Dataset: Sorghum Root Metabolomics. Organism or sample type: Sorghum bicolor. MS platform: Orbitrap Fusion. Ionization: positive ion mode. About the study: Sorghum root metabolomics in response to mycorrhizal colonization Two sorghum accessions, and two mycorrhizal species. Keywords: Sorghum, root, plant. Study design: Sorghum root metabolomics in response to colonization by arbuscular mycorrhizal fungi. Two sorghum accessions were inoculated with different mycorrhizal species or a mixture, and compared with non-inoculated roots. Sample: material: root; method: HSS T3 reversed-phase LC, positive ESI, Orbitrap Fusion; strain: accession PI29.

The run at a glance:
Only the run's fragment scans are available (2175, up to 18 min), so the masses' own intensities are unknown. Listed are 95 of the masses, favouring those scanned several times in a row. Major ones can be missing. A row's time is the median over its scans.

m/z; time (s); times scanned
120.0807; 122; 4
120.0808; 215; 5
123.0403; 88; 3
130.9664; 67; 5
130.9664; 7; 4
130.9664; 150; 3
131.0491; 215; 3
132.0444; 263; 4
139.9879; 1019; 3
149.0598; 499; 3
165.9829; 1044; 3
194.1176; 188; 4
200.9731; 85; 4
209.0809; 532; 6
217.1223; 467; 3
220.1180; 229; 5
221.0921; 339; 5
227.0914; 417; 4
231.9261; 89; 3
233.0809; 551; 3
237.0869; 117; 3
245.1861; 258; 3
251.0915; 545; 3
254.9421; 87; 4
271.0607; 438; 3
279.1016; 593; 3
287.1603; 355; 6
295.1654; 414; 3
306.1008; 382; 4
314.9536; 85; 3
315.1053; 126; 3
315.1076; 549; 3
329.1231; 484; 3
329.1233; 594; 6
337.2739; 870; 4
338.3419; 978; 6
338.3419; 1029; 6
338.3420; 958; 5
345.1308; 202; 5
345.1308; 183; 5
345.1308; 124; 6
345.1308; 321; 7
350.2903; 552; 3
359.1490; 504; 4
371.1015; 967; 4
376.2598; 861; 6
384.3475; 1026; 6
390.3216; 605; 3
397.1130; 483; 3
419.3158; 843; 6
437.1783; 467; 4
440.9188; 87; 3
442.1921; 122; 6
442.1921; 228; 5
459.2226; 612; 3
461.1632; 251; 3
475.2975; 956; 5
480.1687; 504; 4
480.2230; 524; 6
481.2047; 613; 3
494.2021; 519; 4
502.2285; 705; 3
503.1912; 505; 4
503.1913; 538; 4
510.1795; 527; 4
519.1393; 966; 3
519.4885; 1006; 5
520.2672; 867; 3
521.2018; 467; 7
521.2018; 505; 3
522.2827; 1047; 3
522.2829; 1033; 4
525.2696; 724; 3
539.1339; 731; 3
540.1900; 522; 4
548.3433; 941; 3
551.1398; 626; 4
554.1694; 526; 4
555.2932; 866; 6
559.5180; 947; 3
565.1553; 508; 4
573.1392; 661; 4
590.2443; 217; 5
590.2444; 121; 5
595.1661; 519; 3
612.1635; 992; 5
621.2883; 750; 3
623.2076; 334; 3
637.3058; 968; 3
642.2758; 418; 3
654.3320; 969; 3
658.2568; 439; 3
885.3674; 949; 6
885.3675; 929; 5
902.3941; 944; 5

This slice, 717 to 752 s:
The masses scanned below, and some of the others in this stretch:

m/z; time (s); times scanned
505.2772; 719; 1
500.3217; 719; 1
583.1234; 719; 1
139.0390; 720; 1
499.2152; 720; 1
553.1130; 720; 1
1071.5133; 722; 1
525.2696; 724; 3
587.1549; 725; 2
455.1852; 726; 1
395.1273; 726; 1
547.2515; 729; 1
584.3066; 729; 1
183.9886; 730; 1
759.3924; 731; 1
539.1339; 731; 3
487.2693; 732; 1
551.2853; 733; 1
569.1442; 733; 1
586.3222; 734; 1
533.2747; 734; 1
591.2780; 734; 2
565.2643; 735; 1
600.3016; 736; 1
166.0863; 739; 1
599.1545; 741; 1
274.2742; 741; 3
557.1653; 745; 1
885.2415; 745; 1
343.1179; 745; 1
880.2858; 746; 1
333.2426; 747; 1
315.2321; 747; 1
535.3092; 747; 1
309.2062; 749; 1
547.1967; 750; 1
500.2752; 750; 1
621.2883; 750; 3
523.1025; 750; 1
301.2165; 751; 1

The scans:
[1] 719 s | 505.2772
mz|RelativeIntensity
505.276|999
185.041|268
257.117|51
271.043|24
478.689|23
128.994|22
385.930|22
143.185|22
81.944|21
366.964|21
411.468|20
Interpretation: Tentative composition C26H42NaO8+. Class: Prenol lipids.
Peaks:
- 185.041 = C6H10NaO5+
- 257.117 = C16H17O3+
- 505.276 = precursor

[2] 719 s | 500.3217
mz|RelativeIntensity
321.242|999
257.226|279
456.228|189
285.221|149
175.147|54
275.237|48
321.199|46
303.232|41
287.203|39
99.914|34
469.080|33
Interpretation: Ion formula C26H46NO8+; adduct and structure open.

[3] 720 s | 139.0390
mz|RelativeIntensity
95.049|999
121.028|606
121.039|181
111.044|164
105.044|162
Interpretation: Ion C7H7O3+, likely [M+H]+ of C7H6O3; structure open.
Possible structures for C7H6O3 [M+H]+ (probability):
- 20% 4-Hydroxybenzoic acid, O=C(O)c1ccc(O)cc1
- 12% 3-hydroxybenzoic acid, O=C(O)c1cccc(O)c1
- 3% Salicylic acid, O=C(O)c1ccccc1O
- 65% something else
Peaks:
- 95.049 = C6H7O+ loss of CO2
- 111.044 = C6H7O2+ loss of CO
- 121.028 = C7H5O2+ loss of H2O

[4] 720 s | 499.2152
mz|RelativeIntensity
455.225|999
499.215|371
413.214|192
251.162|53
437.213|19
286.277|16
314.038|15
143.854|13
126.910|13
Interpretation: Ion C22H36NaO11+, likely [M+Na]+ of C22H36O11; structure open.

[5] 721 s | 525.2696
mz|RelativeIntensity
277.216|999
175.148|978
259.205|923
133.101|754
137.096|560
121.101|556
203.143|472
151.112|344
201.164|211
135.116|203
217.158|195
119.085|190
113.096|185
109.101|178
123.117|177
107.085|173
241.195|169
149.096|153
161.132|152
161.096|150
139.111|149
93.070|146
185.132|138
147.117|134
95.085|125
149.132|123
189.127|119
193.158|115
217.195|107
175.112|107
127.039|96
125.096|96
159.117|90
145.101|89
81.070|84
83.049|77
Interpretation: Ion formula C27H41O10+; adduct and structure open.
Peaks:
- 81.070 = C6H9+
- 83.049 = C5H7O+
- 93.070 = C7H9+
- 95.085 = C7H11+
- 107.085 = C8H11+
- 109.101 = C8H13+
- 113.096 = C7H13O+
- 119.085 = C9H11+
- 121.101 = C9H13+
- 123.117 = C9H15+
- 125.096 = C8H13O+
- 127.039 = C6H7O3+
- 133.101 = C10H13+
- 135.116 = C10H15+
- 137.096 = C9H13O+
- 139.111 = C9H15O+
- 145.101 = C11H13+
- 147.117 = C11H15+
- 149.096 = C10H13O+
- 149.132 = C11H17+
- 151.112 = C10H15O+
- 159.117 = C12H15+
- 161.096 = C11H13O+
- 161.132 = C12H17+
- 175.112 = C12H15O+
- 175.148 = C13H19+
- 185.132 = C14H17+
- 189.127 = C13H17O+
- 193.158 = C13H21O+
- 201.164 = C15H21+
- 203.143 = C14H19O+
- 217.158 = C15H21O+
- 217.195 = C16H25+
- 241.195 = C18H25+
- 259.205 = C18H27O+
- 277.216 = C18H29O2+

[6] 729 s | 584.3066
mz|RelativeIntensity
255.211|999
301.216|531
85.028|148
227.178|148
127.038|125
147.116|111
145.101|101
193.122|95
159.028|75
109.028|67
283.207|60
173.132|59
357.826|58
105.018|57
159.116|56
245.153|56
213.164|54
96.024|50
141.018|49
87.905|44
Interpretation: Ion C29H46NO11+, likely [M+NH4]+ of C29H42O11; structure open.
Peaks:
- 85.028 = C4H5O2+
- 105.018 = C3H5O4+
- 109.028 = C6H5O2+
- 127.038 = C6H7O3+
- 141.018 = C6H5O4+
- 145.101 = C11H13+
- 147.116 = C11H15+
- 159.028 = C6H7O5+
- 159.116 = C12H15+
- 173.132 = C13H17+
- 193.122 = C12H17O2+
- 213.164 = C16H21+
- 227.178 = C17H23+
- 245.153 = C16H21O2+
- 255.211 = C19H27+
- 301.216 = C20H29O2+

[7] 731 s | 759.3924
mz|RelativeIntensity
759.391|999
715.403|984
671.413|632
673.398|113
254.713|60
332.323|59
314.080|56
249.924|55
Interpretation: Tentative composition C39H60NaO13+.

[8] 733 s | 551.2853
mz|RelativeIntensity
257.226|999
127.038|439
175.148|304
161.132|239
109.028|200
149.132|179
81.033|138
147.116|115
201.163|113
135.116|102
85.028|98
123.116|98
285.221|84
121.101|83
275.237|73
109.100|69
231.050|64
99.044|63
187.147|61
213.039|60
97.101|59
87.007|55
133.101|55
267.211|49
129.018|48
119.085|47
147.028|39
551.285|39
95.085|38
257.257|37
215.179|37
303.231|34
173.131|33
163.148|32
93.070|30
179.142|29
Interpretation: [M+H]+ of C29H42O10; a weak lead is C=C1CC23CCC4C(C)(C(=O)OC5OC(COC(=O)CC(=O)O)C(O)C(O)C5O)CCCC4(C)C2CCC1C3 or something close to it.
Possible structures for C29H42O10 [M+H]+ (probability):
- 28% C=C1CC23CCC4C(C)(C(=O)OC5OC(COC(=O)CC(=O)O)C(O)C(O)C5O)CCCC4(C)C2CCC1C3
- 4% C=C1CC23CCC4C(C)(C(=O)OC5OC(CO)C(O)C(O)C5OC(=O)CC(=O)O)CCCC4(C)C2CCC1C3
- 68% something else
Peaks:
- 81.033 = C5H5O+
- 85.028 = C4H5O2+
- 87.007 = C3H3O3+
- 97.101 = C7H13+
- 99.044 = C5H7O2+
- 109.028 = C6H5O2+
- 109.100 = C8H13+
- 119.085 = C9H11+
- 121.101 = C9H13+
- 123.116 = C9H15+
- 127.038 = C6H7O3+
- 129.018 = C5H5O4+
- 133.101 = C10H13+
- 135.116 = C10H15+
- 147.116 = C11H15+
- 149.132 = C11H17+
- 161.132 = C12H17+
- 175.148 = C13H19+
- 187.147 = C14H19+
- 201.163 = C15H21+
- 213.039 = C9H9O6+
- 231.050 = C9H11O7+
- 257.226 = C19H29+
- 285.221 = C20H29O+
- 551.285 = precursor

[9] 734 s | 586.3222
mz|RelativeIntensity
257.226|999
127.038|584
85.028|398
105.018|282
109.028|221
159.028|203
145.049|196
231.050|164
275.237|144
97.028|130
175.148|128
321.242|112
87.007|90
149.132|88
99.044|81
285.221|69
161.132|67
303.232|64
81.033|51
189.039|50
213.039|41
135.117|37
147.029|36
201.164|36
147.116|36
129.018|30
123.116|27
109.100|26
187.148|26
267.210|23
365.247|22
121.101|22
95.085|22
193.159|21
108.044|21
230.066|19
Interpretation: Ion C29H48NO11+, likely [M+NH4]+ of C29H44O11; structure open.
Peaks:
- 81.033 = C5H5O+
- 85.028 = C4H5O2+
- 87.007 = C3H3O3+
- 97.028 = C5H5O2+
- 99.044 = C5H7O2+
- 105.018 = C3H5O4+
- 109.028 = C6H5O2+
- 127.038 = C6H7O3+
- 145.049 = C6H9O4+
- 149.132 = C11H17+
- 159.028 = C6H7O5+
- 161.132 = C12H17+
- 175.148 = C13H19+
- 189.039 = C7H9O6+
- 213.039 = C9H9O6+
- 231.050 = C9H11O7+
- 257.226 = C19H29+

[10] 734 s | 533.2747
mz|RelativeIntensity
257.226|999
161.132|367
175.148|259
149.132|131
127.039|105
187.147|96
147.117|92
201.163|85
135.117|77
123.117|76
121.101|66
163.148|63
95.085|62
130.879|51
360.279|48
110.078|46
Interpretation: Comes out with scan 8, and the two masses fit one molecule, C29H42O10, as [M+H]+ there and [M+H-H2O]+ here. That would make the ion C29H41O9+.
Peaks:
- 95.085 = C7H11+
- 121.101 = C9H13+
- 123.117 = C9H15+
- 127.039 = C6H7O3+
- 135.117 = C10H15+
- 147.117 = C11H15+
- 149.132 = C11H17+
- 161.132 = C12H17+
- 163.148 = C12H19+
- 175.148 = C13H19+
- 187.147 = C14H19+
- 201.163 = C15H21+
- 257.226 = C19H29+

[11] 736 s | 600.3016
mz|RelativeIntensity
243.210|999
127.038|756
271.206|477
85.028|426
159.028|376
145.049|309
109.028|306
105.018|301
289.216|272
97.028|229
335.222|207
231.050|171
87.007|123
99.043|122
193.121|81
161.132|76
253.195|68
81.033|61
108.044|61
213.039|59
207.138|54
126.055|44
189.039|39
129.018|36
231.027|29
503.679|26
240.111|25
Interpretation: Ion C29H46NO12+, likely [M+NH4]+ of C29H42O12; structure open.
Peaks:
- 81.033 = C5H5O+
- 85.028 = C4H5O2+
- 87.007 = C3H3O3+
- 97.028 = C5H5O2+
- 99.043 = C5H7O2+
- 105.018 = C3H5O4+
- 109.028 = C6H5O2+
- 127.038 = C6H7O3+
- 145.049 = C6H9O4+
- 159.028 = C6H7O5+
- 161.132 = C12H17+
- 193.121 = C12H17O2+
- 207.138 = C13H19O2+
- 213.039 = C9H9O6+
- 231.050 = C9H11O7+
- 243.210 = C18H27+
- 253.195 = C19H25+
- 271.206 = C19H27O+
- 289.216 = C19H29O2+

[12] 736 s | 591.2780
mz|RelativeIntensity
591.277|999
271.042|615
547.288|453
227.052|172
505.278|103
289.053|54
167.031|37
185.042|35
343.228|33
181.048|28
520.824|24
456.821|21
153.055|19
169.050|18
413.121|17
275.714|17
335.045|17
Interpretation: Appears at about the same time as scan 9, and the two masses fit one molecule, C29H44O11, as [M+NH4]+ there and [M+Na]+ here. That would make the ion C29H44NaO11+.
Peaks:
- 167.031 = C6H8NaO4+
- 181.048 = C9H9O4+
- 185.042 = C6H10NaO5+
- 227.052 = C8H12NaO6+
- 271.042 = C9H12NaO8+
- 289.053 = C9H14NaO9+
- 505.278 = C28H41O8+ loss of CH3NaO3
- 591.277 = precursor

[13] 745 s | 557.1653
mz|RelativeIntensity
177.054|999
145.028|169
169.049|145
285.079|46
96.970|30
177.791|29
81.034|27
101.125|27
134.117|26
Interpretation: Ion formula C28H29O12+; adduct and structure open.
Peaks:
- 145.028 = C9H5O2+
- 169.049 = C8H9O4+
- 177.054 = C10H9O3+

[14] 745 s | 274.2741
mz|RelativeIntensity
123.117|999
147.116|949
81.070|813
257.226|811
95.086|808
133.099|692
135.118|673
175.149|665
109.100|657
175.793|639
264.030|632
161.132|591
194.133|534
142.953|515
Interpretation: Tentative composition C16H36NO2+. Much of the strong signal is not assigned to this ion.

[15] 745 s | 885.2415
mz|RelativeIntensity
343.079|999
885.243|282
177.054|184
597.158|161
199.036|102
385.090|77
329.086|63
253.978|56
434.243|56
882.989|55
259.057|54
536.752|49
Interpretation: COc1cc(C=CC(=O)OCC2OC(COC(C)=O)(OC3OC(COC(C)=O)C(OC(C)=O)C(O)C3OC(C)=O)C(OC(=O)C=Cc3ccc(O)c(OC)c3)C2O)ccc1O or a close isomer (C40H46O21, [M+Na]+). Class: Carboxylic acids and derivatives.
Possible structures for C40H46O21 [M+Na]+ (probability):
- 17% COc1cc(C=CC(=O)OCC2OC(COC(C)=O)(OC3OC(COC(C)=O)C(OC(C)=O)C(O)C3OC(C)=O)C(OC(=O)C=Cc3ccc(O)c(OC)c3)C2O)ccc1O
- 10% COc1cc(C=CC(=O)OCC2OC(COC(C)=O)(OC3OC(COC(C)=O)C(O)C(OC(C)=O)C3OC(C)=O)C(OC(=O)C=Cc3ccc(O)c(OC)c3)C2O)ccc1O
- 6% COc1cc(C=CC(=O)OCC2OC(COC(C)=O)(OC3OC(COC(C)=O)C(OC(C)=O)C(OC(C)=O)C3O)C(OC(=O)C=Cc3ccc(O)c(OC)c3)C2O)ccc1O
- 4% COc1cc(C=CC(=O)OCC2OC(CO)(OC3OC(COC(C)=O)C(OC(C)=O)C(O)C3OC(C)=O)C(OC(=O)C=Cc3ccc(OC(C)=O)c(OC)c3)C2O)ccc1O (in silico)
- 63% something else
Peaks:
- 177.054 = C10H9O3+
- 199.036 = C10H8NaO3+
- 259.057 = C12H12NaO5+
- 329.086 = C14H17O9+
- 343.079 = C18H15O7+
- 385.090 = C20H17O8+
- 597.158 = C30H29O13+
- 885.243 = precursor

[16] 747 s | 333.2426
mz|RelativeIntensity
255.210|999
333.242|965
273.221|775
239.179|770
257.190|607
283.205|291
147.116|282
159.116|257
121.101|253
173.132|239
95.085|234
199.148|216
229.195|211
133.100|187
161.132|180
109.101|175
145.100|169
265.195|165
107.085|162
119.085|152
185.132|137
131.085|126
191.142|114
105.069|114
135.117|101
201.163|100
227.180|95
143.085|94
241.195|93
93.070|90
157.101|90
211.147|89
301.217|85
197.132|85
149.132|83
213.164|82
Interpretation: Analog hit: a known compound | COC(=O)C1(C)CCCC2(C)C3CCC4CC3(CCC12)CC4C(=O)O | [M+H]+ | delta -15.9949 | -O. That gives C21H32O3 ([M+H]+). The scaffold is a hypothesis.
Peaks:
- 93.070 = C7H9+
- 95.085 = C7H11+
- 105.069 = C8H9+
- 107.085 = C8H11+
- 109.101 = C8H13+
- 119.085 = C9H11+
- 121.101 = C9H13+
- 131.085 = C10H11+
- 133.100 = C10H13+
- 135.117 = C10H15+
- 143.085 = C11H11+
- 145.100 = C11H13+
- 147.116 = C11H15+
- 149.132 = C11H17+
- 157.101 = C12H13+
- 159.116 = C12H15+
- 161.132 = C12H17+
- 173.132 = C13H17+
- 185.132 = C14H17+
- 239.179 = C18H23+
- 255.210 = C19H27+ loss of C2H6O3
- 257.190 = C18H25O+ loss of C3H8O2
- 265.195 = C20H25+
- 273.221 = C19H29O+ loss of C2H4O2
- 283.205 = C20H27O+
- 333.242 = precursor

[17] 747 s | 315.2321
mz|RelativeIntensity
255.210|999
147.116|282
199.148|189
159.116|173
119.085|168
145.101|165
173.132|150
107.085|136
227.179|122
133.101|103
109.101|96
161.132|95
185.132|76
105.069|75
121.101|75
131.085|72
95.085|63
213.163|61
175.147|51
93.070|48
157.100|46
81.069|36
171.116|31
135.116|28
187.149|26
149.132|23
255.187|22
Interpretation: Appears at about the same time as scan 16, and the two masses fit one molecule, C21H32O3, as [M+H]+ there and [M+H-H2O]+ here. That would make the ion C21H31O2+.
Peaks:
- 93.070 = C7H9+
- 95.085 = C7H11+
- 105.069 = C8H9+
- 107.085 = C8H11+
- 109.101 = C8H13+
- 119.085 = C9H11+
- 121.101 = C9H13+
- 131.085 = C10H11+
- 133.101 = C10H13+
- 145.101 = C11H13+
- 147.116 = C11H15+
- 157.100 = C12H13+
- 159.116 = C12H15+
- 161.132 = C12H17+
- 173.132 = C13H17+
- 175.147 = C13H19+
- 185.132 = C14H17+
- 199.148 = C15H19+
- 213.163 = C16H21+
- 227.179 = C17H23+ loss of C4H8O2
- 255.210 = C19H27+ loss of C2H4O2

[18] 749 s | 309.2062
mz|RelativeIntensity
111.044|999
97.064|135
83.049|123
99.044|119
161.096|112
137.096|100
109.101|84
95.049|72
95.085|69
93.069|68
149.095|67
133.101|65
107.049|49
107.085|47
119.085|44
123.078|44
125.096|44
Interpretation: Ion formula C18H29O4+; adduct and structure open.
Peaks:
- 83.049 = C5H7O+
- 93.069 = C7H9+
- 95.049 = C6H7O+
- 95.085 = C7H11+
- 97.064 = C6H9O+
- 99.044 = C5H7O2+
- 107.049 = C7H7O+
- 107.085 = C8H11+
- 109.101 = C8H13+
- 111.044 = C6H7O2+
- 119.085 = C9H11+
- 125.096 = C8H13O+
- 133.101 = C10H13+
- 137.096 = C9H13O+
- 149.095 = C10H13O+
- 161.096 = C11H13O+

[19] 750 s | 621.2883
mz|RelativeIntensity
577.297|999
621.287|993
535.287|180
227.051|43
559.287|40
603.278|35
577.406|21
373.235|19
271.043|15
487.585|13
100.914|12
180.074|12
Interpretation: Ion C30H46NaO12+, likely [M+Na]+ of C30H46O12; structure open.
Peaks:
- 227.051 = C8H12NaO6+
- 535.287 = C27H44NaO9+ loss of C3H2O3
- 577.297 = C29H46NaO10+ loss of CO2
- 621.287 = precursor

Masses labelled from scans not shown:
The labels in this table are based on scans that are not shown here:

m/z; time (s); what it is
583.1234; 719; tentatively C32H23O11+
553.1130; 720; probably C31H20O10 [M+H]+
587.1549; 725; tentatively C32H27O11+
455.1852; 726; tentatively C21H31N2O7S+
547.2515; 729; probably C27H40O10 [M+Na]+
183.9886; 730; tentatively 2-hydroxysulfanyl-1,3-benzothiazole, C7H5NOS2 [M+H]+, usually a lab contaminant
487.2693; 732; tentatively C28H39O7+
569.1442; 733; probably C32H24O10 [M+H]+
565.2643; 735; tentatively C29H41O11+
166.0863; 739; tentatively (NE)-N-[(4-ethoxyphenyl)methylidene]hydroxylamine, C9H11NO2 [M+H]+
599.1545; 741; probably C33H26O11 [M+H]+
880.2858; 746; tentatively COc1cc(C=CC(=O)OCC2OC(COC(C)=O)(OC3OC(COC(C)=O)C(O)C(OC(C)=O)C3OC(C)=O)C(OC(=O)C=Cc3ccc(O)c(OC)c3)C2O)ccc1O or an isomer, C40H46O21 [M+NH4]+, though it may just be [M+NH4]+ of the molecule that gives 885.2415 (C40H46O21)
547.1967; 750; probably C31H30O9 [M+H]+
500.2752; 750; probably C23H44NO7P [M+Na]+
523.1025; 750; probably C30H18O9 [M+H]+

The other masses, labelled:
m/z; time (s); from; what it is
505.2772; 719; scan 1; tentatively C26H42NaO8+
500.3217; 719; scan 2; probably C26H46NO8+
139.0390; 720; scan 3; probably C7H6O3 [M+H]+
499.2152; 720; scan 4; probably C22H36O11 [M+Na]+
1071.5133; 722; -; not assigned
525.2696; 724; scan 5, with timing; probably [M+H]+ of the molecule that gives 547.2515 (C27H40O10)
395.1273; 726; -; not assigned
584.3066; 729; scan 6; probably C29H42O11 [M+NH4]+
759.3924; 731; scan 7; tentatively C39H60NaO13+
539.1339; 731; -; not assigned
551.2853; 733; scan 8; tentatively C=C1CC23CCC4C(C)(C(=O)OC5OC(COC(=O)CC(=O)O)C(O)C(O)C5O)CCCC4(C)C2CCC1C3 or an isomer, C29H42O10 [M+H]+
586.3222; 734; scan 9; probably C29H44O11 [M+NH4]+
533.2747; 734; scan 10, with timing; probably [M+H-H2O]+ of the molecule that gives 551.2853 (C29H42O10)
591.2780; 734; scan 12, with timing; probably [M+Na]+ of the molecule that gives 586.3222 (C29H44O11)
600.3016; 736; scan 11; probably C29H42O12 [M+NH4]+
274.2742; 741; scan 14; tentatively C16H36NO2+ (the spectrum may be mixed)
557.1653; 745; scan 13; C28H29O12+
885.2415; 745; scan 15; COc1cc(C=CC(=O)OCC2OC(COC(C)=O)(OC3OC(COC(C)=O)C(OC(C)=O)C(O)C3OC(C)=O)C(OC(=O)C=Cc3ccc(O)c(OC)c3)C2O)ccc1O or an isomer, C40H46O21 [M+Na]+
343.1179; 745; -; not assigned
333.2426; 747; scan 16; probably C21H32O3 [M+H]+
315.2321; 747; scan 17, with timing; probably [M+H-H2O]+ of the molecule that gives 333.2426 (C21H32O3)
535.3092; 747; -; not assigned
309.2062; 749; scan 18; C18H29O4+
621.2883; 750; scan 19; probably C30H46O12 [M+Na]+
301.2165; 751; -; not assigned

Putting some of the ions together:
- At 729 s, 2 masses probably come from one molecule, C27H40O10: 547.2515 [M+Na]+ and 525.2696 [M+H]+.
- At 733 s, 2 masses probably come from one molecule, tentatively C=C1CC23CCC4C(C)(C(=O)OC5OC(COC(=O)CC(=O)O)C(O)C(O)C5O)CCCC4(C)C2CCC1C3 or an isomer (C29H42O10): 551.2853 [M+H]+ and 533.2747 [M+H-H2O]+.
- At 734 s, 2 masses probably come from one molecule, C29H44O11: 586.3222 [M+NH4]+ and 591.2780 [M+Na]+.
- At 747 s, 2 masses probably come from one molecule, C21H32O3: 333.2426 [M+H]+ and 315.2321 [M+H-H2O]+.